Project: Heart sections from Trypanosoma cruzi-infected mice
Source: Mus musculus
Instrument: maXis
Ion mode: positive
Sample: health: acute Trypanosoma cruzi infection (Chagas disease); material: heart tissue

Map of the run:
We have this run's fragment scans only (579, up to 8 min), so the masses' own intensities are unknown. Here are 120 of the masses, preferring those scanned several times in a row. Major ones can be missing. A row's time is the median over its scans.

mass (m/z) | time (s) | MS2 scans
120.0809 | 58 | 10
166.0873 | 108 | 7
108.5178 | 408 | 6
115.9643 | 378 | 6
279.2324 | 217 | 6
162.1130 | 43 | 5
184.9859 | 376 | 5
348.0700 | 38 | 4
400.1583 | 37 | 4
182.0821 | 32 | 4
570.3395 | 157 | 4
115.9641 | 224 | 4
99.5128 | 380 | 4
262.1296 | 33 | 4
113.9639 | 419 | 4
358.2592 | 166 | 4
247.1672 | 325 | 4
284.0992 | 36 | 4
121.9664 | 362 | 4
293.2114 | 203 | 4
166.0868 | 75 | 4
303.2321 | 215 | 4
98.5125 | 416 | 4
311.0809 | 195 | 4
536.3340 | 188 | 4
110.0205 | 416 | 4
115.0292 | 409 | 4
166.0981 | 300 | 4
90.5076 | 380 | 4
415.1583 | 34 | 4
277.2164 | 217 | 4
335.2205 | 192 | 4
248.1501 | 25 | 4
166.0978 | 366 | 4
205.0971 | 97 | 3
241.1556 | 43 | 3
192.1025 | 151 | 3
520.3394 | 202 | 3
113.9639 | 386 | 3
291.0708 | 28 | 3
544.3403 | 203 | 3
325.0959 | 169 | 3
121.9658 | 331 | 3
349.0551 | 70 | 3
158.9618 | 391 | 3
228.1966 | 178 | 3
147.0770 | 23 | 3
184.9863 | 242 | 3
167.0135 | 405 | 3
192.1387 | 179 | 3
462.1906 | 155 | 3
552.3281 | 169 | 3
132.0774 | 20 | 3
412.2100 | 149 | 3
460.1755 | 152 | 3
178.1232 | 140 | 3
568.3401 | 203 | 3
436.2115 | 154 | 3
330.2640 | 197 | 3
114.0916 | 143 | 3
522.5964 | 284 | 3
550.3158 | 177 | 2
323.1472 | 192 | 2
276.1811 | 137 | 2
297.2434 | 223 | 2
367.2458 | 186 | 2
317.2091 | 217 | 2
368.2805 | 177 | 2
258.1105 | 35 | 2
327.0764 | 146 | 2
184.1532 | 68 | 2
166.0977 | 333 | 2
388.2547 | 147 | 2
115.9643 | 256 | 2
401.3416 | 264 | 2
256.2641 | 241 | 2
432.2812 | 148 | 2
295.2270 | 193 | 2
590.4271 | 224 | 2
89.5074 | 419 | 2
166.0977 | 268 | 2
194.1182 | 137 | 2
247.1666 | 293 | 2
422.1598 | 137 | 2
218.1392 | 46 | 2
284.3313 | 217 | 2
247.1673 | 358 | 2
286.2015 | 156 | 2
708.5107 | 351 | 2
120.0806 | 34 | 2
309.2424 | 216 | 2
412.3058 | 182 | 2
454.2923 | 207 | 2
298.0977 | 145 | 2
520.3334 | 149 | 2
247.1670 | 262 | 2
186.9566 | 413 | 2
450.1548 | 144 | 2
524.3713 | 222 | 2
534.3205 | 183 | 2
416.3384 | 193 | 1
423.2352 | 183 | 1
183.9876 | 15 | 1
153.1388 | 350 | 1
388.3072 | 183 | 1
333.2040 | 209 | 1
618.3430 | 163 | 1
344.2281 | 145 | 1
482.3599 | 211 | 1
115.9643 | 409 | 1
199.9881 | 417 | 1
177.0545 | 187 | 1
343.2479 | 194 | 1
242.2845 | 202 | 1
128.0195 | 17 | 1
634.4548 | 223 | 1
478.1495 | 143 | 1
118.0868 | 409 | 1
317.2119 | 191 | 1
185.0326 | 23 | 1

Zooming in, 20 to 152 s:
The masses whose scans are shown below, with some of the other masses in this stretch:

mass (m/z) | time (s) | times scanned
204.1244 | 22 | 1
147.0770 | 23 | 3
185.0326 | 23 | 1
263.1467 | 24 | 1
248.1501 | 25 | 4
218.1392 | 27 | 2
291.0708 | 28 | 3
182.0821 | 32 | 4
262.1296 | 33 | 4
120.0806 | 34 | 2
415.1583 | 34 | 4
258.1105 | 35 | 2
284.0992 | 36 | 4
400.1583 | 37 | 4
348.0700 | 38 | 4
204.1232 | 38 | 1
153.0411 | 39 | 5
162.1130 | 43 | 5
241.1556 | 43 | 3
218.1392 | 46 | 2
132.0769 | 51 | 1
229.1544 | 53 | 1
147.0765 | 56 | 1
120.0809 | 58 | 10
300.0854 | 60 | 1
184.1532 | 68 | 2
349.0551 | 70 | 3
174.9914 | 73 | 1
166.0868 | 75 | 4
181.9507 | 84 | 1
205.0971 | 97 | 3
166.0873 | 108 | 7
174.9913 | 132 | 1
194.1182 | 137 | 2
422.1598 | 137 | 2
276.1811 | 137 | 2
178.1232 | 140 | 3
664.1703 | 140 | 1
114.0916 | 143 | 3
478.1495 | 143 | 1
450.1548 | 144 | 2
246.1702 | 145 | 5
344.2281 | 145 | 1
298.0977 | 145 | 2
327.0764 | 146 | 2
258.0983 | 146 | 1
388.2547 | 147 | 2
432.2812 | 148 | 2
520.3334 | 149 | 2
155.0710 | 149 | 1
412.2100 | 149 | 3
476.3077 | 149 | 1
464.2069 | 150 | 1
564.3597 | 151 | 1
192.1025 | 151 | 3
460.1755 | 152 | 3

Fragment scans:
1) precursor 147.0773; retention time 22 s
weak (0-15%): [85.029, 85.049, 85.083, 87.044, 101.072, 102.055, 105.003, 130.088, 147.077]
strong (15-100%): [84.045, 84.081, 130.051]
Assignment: C5H10N2O3, seen as [M+H]+. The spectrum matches Glutamine, N=C(O)CCC(N)C(=O)O (MSI level 2). No standard was run, so an isomer is possible.
Peak assignments:
- 84.045 C4H6NO+ loss of CH5NO2
- 85.029 C4H5O2+ loss of CH6N2O
- 101.072 C4H9N2O+ loss of CH2O2
- 102.055 C4H8NO2+ loss of CH3NO
- 130.051 C5H8NO3+ loss of NH3
- 147.077 C5H11N2O3+ (precursor)

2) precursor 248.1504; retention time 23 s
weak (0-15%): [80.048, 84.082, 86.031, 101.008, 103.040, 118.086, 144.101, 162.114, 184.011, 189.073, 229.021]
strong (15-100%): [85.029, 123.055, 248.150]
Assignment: Level 3: CAR 4:0;O | C11H21NO5 | [M+H]+.
Peak assignments:
- 84.082 C5H10N+
- 85.029 C4H5O2+
- 103.040 C4H7O3+
- 118.086 C5H12NO2+
- 144.101 C7H14NO2+
- 248.150 C11H22NO5+ (precursor)

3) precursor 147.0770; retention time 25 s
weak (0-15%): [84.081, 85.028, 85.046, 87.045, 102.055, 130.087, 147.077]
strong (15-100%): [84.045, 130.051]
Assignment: Neutral formula C5H10N2O3 ([M+H]+); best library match Glutamine, SMILES N=C(O)CCC(N)C(=O)O. Regioisomers cannot be ruled out by MS2.
Peak assignments:
- 84.045 C4H6NO+ loss of CH5NO2
- 85.028 C4H5O2+ loss of CH6N2O
- 102.055 C4H8NO2+ loss of CH3NO
- 130.051 C5H8NO3+ loss of NH3
- 147.077 C5H11N2O3+ (precursor)

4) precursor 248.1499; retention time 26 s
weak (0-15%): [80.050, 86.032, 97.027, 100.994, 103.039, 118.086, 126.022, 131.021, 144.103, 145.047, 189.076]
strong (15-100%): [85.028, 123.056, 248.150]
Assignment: Fragments are those of a acylcarnitine. Mass fits CAR 4:0;O, C11H21NO5, as [M+H]+.
Peak assignments:
- 80.050 C5H6N+
- 85.028 C4H5O2+
- 103.039 C4H7O3+
- 118.086 C5H12NO2+
- 144.103 C7H14NO2+
- 189.076 C8H13O5+ loss of C3H9N
- 248.150 C11H22NO5+ (precursor)

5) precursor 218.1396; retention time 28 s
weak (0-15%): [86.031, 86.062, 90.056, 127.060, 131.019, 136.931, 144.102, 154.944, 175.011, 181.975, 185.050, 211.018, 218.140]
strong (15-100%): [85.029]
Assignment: Ion formula C10H20NO4+; adduct and structure open. Estimated probability 0.97.
Peak assignments:
- 85.029 C4H5O2+
- 90.056 C3H8NO2+
- 144.102 C7H14NO2+ loss of C3H6O2
- 218.140 C10H20NO4+ (precursor)

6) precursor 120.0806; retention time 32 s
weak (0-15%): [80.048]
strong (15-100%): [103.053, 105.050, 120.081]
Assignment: Ion formula C8H10N+; adduct and structure open. Estimated probability 0.93.
Peak assignments:
- 103.053 C8H7+ loss of NH3
- 120.081 C8H10N+ (precursor)

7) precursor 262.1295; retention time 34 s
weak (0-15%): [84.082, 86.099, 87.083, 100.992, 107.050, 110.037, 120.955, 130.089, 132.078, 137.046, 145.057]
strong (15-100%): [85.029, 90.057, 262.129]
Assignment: Lipid: CAR 4:1;O2 (C11H19NO6, [M+H]+). The places of the oxygens and of any double bond are not determined.
Peak assignments:
- 84.082 C5H10N+
- 85.029 C4H5O2+
- 90.057 C3H8NO2+
- 107.050 C7H7O+
- 137.046 C4H9O5+
- 262.129 C11H20NO6+ (precursor)

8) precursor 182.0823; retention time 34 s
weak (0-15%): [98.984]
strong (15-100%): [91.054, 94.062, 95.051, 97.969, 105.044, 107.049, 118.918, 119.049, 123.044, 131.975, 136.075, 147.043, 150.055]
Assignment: Level 3: C9H11NO3 | [M+H]+ | Tyrosine or isomer | NC(Cc1ccc(O)cc1)C(=O)O. Class: Organic acids and derivatives > Carboxylic acids and derivatives.
Peak assignments:
- 91.054 C7H7+ loss of C2H5NO3
- 107.049 C7H7O+ loss of C2H5NO2
- 119.049 C8H7O+ loss of CH5NO2
- 123.044 C7H7O2+ loss of C2H5NO
- 136.075 C8H10NO+ loss of CH2O2
- 147.043 C9H7O2+ loss of H2O + NH3

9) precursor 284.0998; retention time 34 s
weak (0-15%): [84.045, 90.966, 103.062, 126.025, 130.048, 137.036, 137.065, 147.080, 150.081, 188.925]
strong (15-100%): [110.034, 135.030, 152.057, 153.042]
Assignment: Likely formula C10H13N5O5 ([M+H]+, ion C10H14N5O5+). Estimated probability 0.94.
Structure candidates for C10H13N5O5 [M+H]+, most likely first:
- 0.41 Guanosine, Nc1nc2c(ncn2C2OC(CO)C(O)C2O)c(=O)[nH]1
- 0.59 not listed
Peak assignments:
- 84.045 C4H6NO+
- 110.034 C4H4N3O+
- 152.057 C5H6N5O+

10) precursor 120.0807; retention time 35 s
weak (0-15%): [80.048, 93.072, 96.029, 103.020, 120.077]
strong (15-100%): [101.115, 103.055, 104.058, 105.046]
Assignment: Ion formula C8H10N+; adduct and structure open. Estimated probability 0.99.
Peak assignments:
- 80.048 C5H6N+ loss of C3H4
- 103.055 C8H7+ loss of NH3

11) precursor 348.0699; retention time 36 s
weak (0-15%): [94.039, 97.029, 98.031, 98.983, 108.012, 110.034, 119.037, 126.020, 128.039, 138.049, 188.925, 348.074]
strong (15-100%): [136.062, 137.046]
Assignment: [M+H]+, C10H14N5O7P, Nc1ncnc2c1ncn2C1OC(COP(=O)(O)O)C(O)C1O, adenosine 5'-monophosphate [level 2] A positional isomer or stereoisomer could give the same spectrum.
Peak assignments:
- 94.039 C4H4N3+
- 97.029 C5H5O2+
- 98.983 H4O4P+
- 348.074 C10H15N5O7P+ (precursor)

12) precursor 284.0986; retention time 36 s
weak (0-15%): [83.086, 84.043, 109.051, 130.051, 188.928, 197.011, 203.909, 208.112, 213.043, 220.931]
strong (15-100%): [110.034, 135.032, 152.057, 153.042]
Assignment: Likely formula C10H13N5O5 ([M+H]+, ion C10H14N5O5+). Estimated probability 0.92.
Structure candidates for C10H13N5O5 [M+H]+, most likely first:
- 0.40 Guanosine, Nc1nc2c(ncn2C2OC(CO)C(O)C2O)c(=O)[nH]1
- 0.60 not listed
Peak assignments:
- 110.034 C4H4N3O+
- 130.051 C5H8NO3+
- 152.057 C5H6N5O+
- 153.042 C5H5N4O2+

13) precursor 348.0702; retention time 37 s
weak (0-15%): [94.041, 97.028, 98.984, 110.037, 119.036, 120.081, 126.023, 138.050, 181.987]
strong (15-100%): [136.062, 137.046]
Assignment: Putatively adenosine 5'-monophosphate (C10H14N5O7P, [M+H]+): c12ncn(C3OC(COP(=O)(O)O)C(O)C3O)c1ncnc2N.
Peak assignments:
- 97.028 C5H5O2+

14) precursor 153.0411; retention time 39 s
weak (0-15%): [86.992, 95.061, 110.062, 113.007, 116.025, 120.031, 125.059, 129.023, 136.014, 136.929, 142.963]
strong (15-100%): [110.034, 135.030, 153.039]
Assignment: Likely formula C5H4N4O2 ([M+H]+, ion C5H5N4O2+). Estimated probability 0.90.
Structure candidates for C5H4N4O2 [M+H]+, most likely first:
- 0.13 Oxypurinol, O=c1nc2[nH][nH]cc-2c(=O)[nH]1
- 0.04 7-hydroxy-1H-purin-6-one, O=c1[nH]cnc2ncn(O)c12
- 0.03 1-hydroxy-7H-purin-6-one, O=c1c2[nH]cnc2ncn1O
- 0.80 not listed
Peak assignments:
- 110.034 C4H4N3O+ loss of HNCO
- 135.030 C5H3N4O+ loss of H2O

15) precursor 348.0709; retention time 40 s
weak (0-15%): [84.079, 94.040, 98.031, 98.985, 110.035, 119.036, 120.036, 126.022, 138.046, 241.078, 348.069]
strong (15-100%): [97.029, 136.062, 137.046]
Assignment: Formula C10H14N5O7P, ion [M+H]+. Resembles adenosine 5'-monophosphate (Nc1ncnc2c1ncn2C1OC(COP(=O)(O)O)C(O)C1O) but not peak for peak; possibly an isomer.
Peak assignments:
- 94.040 C4H4N3+
- 97.029 C5H5O2+
- 348.069 C10H15N5O7P+ (precursor)

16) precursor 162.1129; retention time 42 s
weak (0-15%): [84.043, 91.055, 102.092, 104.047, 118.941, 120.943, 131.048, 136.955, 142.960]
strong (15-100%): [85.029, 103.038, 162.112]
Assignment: Ion formula C7H16NO3+; adduct and structure open. Estimated probability 1.00. Likely class: Organonitrogen compounds.
Peak assignments:
- 84.043 C4H6NO+
- 85.029 C4H5O2+
- 91.055 C7H7+
- 102.092 C5H12NO+ loss of C2H4O2
- 103.038 C4H7O3+ loss of C3H9N
- 162.112 C7H16NO3+ (precursor)

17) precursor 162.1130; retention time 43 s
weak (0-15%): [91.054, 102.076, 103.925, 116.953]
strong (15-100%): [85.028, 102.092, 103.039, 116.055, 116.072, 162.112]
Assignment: Ion formula C7H16NO3+; adduct and structure open. Estimated probability 1.00.
Peak assignments:
- 85.028 C4H5O2+
- 91.054 C7H7+
- 102.092 C5H12NO+ loss of C2H4O2
- 103.039 C4H7O3+ loss of C3H9N
- 116.072 C5H10NO2+ loss of C2H6O
- 162.112 C7H16NO3+ (precursor)

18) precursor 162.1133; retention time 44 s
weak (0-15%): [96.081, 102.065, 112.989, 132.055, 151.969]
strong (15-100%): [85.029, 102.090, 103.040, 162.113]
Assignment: Ion formula C7H16NO3+; adduct and structure open. Estimated probability 1.00.
Peak assignments:
- 85.029 C4H5O2+
- 96.081 C6H10N+
- 102.090 C5H12NO+ loss of C2H4O2
- 103.040 C4H7O3+ loss of C3H9N
- 162.113 C7H16NO3+ (precursor)

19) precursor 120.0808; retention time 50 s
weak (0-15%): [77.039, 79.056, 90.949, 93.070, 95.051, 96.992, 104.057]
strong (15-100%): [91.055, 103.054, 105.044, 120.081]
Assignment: Ion formula C8H10N+; adduct and structure open. Estimated probability 1.00.
Peak assignments:
- 91.055 C7H7+ loss of CH3N
- 93.070 C7H9+ loss of HCN
- 103.054 C8H7+ loss of NH3
- 120.081 C8H10N+ (precursor)

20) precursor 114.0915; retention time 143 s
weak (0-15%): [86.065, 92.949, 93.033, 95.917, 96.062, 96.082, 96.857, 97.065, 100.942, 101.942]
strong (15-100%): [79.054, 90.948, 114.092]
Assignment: Likely formula C6H11NO ([M+H]+, ion C6H12NO+).

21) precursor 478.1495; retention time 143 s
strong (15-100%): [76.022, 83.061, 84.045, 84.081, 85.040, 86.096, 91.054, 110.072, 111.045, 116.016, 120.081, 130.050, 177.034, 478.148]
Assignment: Fragments with one fitting formula: 86.096 C5H12N+, 85.040 C3H5N2O+, 84.081 C5H10N+, 83.061 C4H7N2+. Formula candidates: C18H28N3O10S+, score 0.09. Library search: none.

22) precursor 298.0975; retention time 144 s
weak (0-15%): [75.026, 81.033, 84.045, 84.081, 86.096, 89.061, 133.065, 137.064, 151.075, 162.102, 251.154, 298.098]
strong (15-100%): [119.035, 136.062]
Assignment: Tentatively 5'-methylthioadenosine, CSCC1OC(n2cnc3c(N)ncnc32)C(O)C1O (C11H15N5O3S, [M+H]+). Estimated probability 0.61.
Structure candidates for C11H15N5O3S [M+H]+, most likely first:
- 0.61 5'-methylthioadenosine, CSCC1OC(n2cnc3c(N)ncnc32)C(O)C1O
- 0.39 not listed
Peak assignments:
- 75.026 C3H7S+
- 84.081 C5H10N+
- 119.035 C5H3N4+
- 136.062 C5H6N5+
- 298.098 C11H16N5O3S+ (precursor)

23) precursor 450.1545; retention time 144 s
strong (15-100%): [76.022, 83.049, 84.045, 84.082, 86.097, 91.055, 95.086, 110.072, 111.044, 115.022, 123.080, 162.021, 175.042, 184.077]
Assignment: Likely formula C17H27N3O9S ([M+H]+, ion C17H28N3O9S+). Estimated probability 0.88. Likely class: Carboxylic acids and derivatives.
Peak assignments:
- 76.022 C2H6NS+
- 83.049 C5H7O+
- 84.045 C4H6NO+
- 84.082 C5H10N+
- 86.097 C5H12N+
- 91.055 C7H7+
- 95.086 C7H11+
- 110.072 C5H8N3+
- 111.044 C6H7O2+
- 115.022 C5H7OS+
- 123.080 C8H11O+
- 162.021 C5H8NO3S+
- 175.042 C7H11O3S+
- 184.077 C12H10NO+

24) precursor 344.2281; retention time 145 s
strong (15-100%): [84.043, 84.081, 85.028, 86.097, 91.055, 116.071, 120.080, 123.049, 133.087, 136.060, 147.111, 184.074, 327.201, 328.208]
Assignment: Precursor loses NH3 to 327.201. Fragments with one fitting formula: 116.071 C5H10NO2+, 91.055 C7H7+, 86.097 C5H12N+, 84.081 C5H10N+. Formula candidates: C18H34NO3S+, score 0.13. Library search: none.

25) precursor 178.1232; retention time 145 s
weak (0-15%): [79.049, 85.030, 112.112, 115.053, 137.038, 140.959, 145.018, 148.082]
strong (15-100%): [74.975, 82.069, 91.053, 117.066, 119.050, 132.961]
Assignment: Likely formula C11H15NO ([M+H]+, ion C11H16NO+). Much of the strong signal is not assigned to this ion.

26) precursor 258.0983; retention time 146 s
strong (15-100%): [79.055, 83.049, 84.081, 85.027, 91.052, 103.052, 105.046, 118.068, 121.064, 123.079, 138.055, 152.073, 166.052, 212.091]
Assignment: Fragments with one fitting formula: 84.081 C5H10N+, 79.055 C6H7+. No confident formula. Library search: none.

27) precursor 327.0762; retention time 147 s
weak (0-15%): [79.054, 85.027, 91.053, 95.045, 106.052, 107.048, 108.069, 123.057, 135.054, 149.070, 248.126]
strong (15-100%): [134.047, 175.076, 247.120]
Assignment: Precursor loses SO3 to 247.120. Formula candidates: C12H15N4O5S+, score 0.34. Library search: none.

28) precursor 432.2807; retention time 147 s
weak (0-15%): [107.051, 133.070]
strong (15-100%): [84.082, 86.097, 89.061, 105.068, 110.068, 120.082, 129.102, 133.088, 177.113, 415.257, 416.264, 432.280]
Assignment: Precursor loses NH3 to 415.257. Fragments with one fitting formula: 89.061 C4H9O2+, 86.097 C5H12N+, 84.082 C5H10N+. No confident formula. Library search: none.

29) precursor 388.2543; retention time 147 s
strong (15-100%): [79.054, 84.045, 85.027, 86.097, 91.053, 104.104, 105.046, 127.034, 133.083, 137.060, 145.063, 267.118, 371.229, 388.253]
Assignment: Ion formula probably C16H38NO9+. This scan alone may not settle the call.

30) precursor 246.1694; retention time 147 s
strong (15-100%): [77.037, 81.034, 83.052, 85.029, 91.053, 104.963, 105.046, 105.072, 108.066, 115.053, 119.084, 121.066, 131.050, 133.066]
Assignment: Ion formula probably C12H24NO4+. This scan alone may not settle the call. Estimated probability 0.90.
Peak assignments:
- 81.034 C5H5O+
- 85.029 C4H5O2+
- 91.053 C7H7+
- 108.066 C3H10NO3+
- 115.053 C9H7+
- 121.066 C8H9O+
- 131.050 C9H7O+
- 133.066 C9H9O+

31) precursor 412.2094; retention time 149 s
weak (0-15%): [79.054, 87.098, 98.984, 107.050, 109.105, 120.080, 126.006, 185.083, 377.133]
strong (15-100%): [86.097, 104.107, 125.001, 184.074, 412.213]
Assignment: A weak lead: LPC 9:1;O, C17H34NO8P, [M+H]+. Estimated probability 0.71.
Peak assignments:
- 79.054 C6H7+
- 86.097 C5H12N+
- 98.984 H4O4P+
- 104.107 C5H14NO+
- 125.001 C2H6O4P+
- 184.074 C5H15NO4P+
- 412.213 C17H35NO8P+ (precursor)

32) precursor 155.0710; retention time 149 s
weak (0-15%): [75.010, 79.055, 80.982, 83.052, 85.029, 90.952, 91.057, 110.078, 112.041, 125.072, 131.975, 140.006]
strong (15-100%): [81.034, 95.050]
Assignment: Ion formula C8H11O3+; adduct and structure open. This scan alone may not settle the call. Estimated probability 0.97.
Structure candidates for C8H10O3 [M+H]+, most likely first:
- 0.15 methyl 3-(furan-2-yl)propanoate, COC(=O)CCc1ccco1
- 0.85 not listed
Peak assignments:
- 79.055 C6H7+ loss of C2H4O3
- 81.034 C5H5O+ loss of C3H6O2
- 85.029 C4H5O2+ loss of C4H6O
- 95.050 C6H7O+ loss of C2H4O2

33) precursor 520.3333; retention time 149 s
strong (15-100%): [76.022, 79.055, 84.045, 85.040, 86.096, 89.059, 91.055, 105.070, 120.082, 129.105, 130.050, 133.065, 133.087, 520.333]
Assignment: Ion formula probably C22H50NO12+. This scan alone may not settle the call. Estimated probability 0.76.
Peak assignments:
- 79.055 C6H7+
- 89.059 C4H9O2+
- 91.055 C7H7+
- 105.070 C8H9+
- 133.065 C9H9O+
- 133.087 C6H13O3+
- 520.333 C22H50NO12+ (precursor)

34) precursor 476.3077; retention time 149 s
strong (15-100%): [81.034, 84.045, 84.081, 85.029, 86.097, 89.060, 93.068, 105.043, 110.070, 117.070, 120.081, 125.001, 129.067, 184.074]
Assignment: Fragments with one fitting formula: 120.081 C8H10N+, 89.060 C4H9O2+, 86.097 C5H12N+, 84.081 C5H10N+, 84.045 C4H6NO+. No confident formula. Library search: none.

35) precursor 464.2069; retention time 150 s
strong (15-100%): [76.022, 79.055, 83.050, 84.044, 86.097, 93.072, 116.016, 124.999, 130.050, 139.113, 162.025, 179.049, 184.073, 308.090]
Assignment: Fragments with one fitting formula: 86.097 C5H12N+, 79.055 C6H7+. Formula candidates: C19H34N3O8S+, score 0.11. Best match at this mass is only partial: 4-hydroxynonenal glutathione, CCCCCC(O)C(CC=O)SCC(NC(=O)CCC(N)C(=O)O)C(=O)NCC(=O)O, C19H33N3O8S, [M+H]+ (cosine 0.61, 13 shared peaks).

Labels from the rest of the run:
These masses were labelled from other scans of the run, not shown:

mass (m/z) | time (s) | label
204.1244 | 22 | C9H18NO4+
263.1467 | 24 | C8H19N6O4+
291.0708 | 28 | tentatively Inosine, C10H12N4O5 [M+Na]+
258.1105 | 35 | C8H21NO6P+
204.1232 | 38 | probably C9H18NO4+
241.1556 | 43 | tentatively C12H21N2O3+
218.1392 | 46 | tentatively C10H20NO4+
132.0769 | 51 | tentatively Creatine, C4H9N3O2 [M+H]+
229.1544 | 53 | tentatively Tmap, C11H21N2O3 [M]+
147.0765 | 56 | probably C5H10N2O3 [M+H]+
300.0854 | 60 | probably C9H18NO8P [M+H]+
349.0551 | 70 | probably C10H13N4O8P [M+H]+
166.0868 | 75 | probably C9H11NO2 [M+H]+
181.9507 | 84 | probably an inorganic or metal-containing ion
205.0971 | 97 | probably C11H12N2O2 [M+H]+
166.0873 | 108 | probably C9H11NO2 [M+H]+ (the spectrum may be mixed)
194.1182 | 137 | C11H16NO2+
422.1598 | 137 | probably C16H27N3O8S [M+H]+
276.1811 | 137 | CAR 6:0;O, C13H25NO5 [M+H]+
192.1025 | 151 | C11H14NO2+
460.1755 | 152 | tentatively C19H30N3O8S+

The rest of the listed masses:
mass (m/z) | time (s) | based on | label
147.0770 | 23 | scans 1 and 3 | putatively Glutamine, C5H10N2O3 [M+H]+
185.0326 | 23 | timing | probably [M+K]+ of the molecule that gives 147.0770 (putatively Glutamine)
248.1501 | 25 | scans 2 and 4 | CAR 4:0;O, C11H21NO5 [M+H]+
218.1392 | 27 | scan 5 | C10H20NO4+
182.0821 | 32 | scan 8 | tentatively Tyrosine or an isomer, C9H11NO3 [M+H]+
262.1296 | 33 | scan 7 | CAR 4:1;O2, C11H19NO6 [M+H]+
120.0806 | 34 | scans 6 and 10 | C8H10N+
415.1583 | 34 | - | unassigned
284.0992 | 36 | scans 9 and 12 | probably C10H13N5O5 [M+H]+
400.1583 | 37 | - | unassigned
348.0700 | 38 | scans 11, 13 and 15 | putatively adenosine 5'-monophosphate, C10H14N5O7P [M+H]+
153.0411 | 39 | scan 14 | probably C5H4N4O2 [M+H]+
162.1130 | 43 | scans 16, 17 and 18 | C7H16NO3+
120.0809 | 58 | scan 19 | C8H10N+
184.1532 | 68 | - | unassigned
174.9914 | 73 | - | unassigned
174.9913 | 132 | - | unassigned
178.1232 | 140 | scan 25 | probably C11H15NO [M+H]+ (the spectrum may be mixed)
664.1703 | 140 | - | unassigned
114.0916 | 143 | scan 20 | probably C6H11NO [M+H]+
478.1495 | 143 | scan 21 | unassigned
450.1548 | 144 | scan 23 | probably C17H27N3O9S [M+H]+
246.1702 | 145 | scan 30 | tentatively C12H24NO4+
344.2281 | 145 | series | likely a PEG-type polymer or detergent, in a series 44.026 Da apart in neutral mass
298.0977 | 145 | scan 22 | tentatively 5'-methylthioadenosine, C11H15N5O3S [M+H]+
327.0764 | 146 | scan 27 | unassigned
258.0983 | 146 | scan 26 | unassigned
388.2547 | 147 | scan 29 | tentatively C16H38NO9+, in a PEG-type series, so probably a contaminant
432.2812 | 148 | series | likely a PEG-type polymer or detergent, in a series 44.026 Da apart in neutral mass
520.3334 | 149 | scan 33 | tentatively C22H50NO12+, in a PEG-type series, so probably a contaminant
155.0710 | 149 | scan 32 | probably C8H11O3+
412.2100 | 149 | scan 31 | tentatively LPC 9:1;O, C17H34NO8P [M+H]+
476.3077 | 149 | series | likely a PEG-type polymer or detergent, in a series 44.026 Da apart in neutral mass
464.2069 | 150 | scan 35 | unassigned
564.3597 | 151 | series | likely a PEG-type polymer or detergent, in a series 44.026 Da apart in neutral mass

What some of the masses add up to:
- At 23 s, 2 masses probably come from one molecule, putatively Glutamine (C5H10N2O3): 147.0770 [M+H]+ and 185.0326 [M+K]+.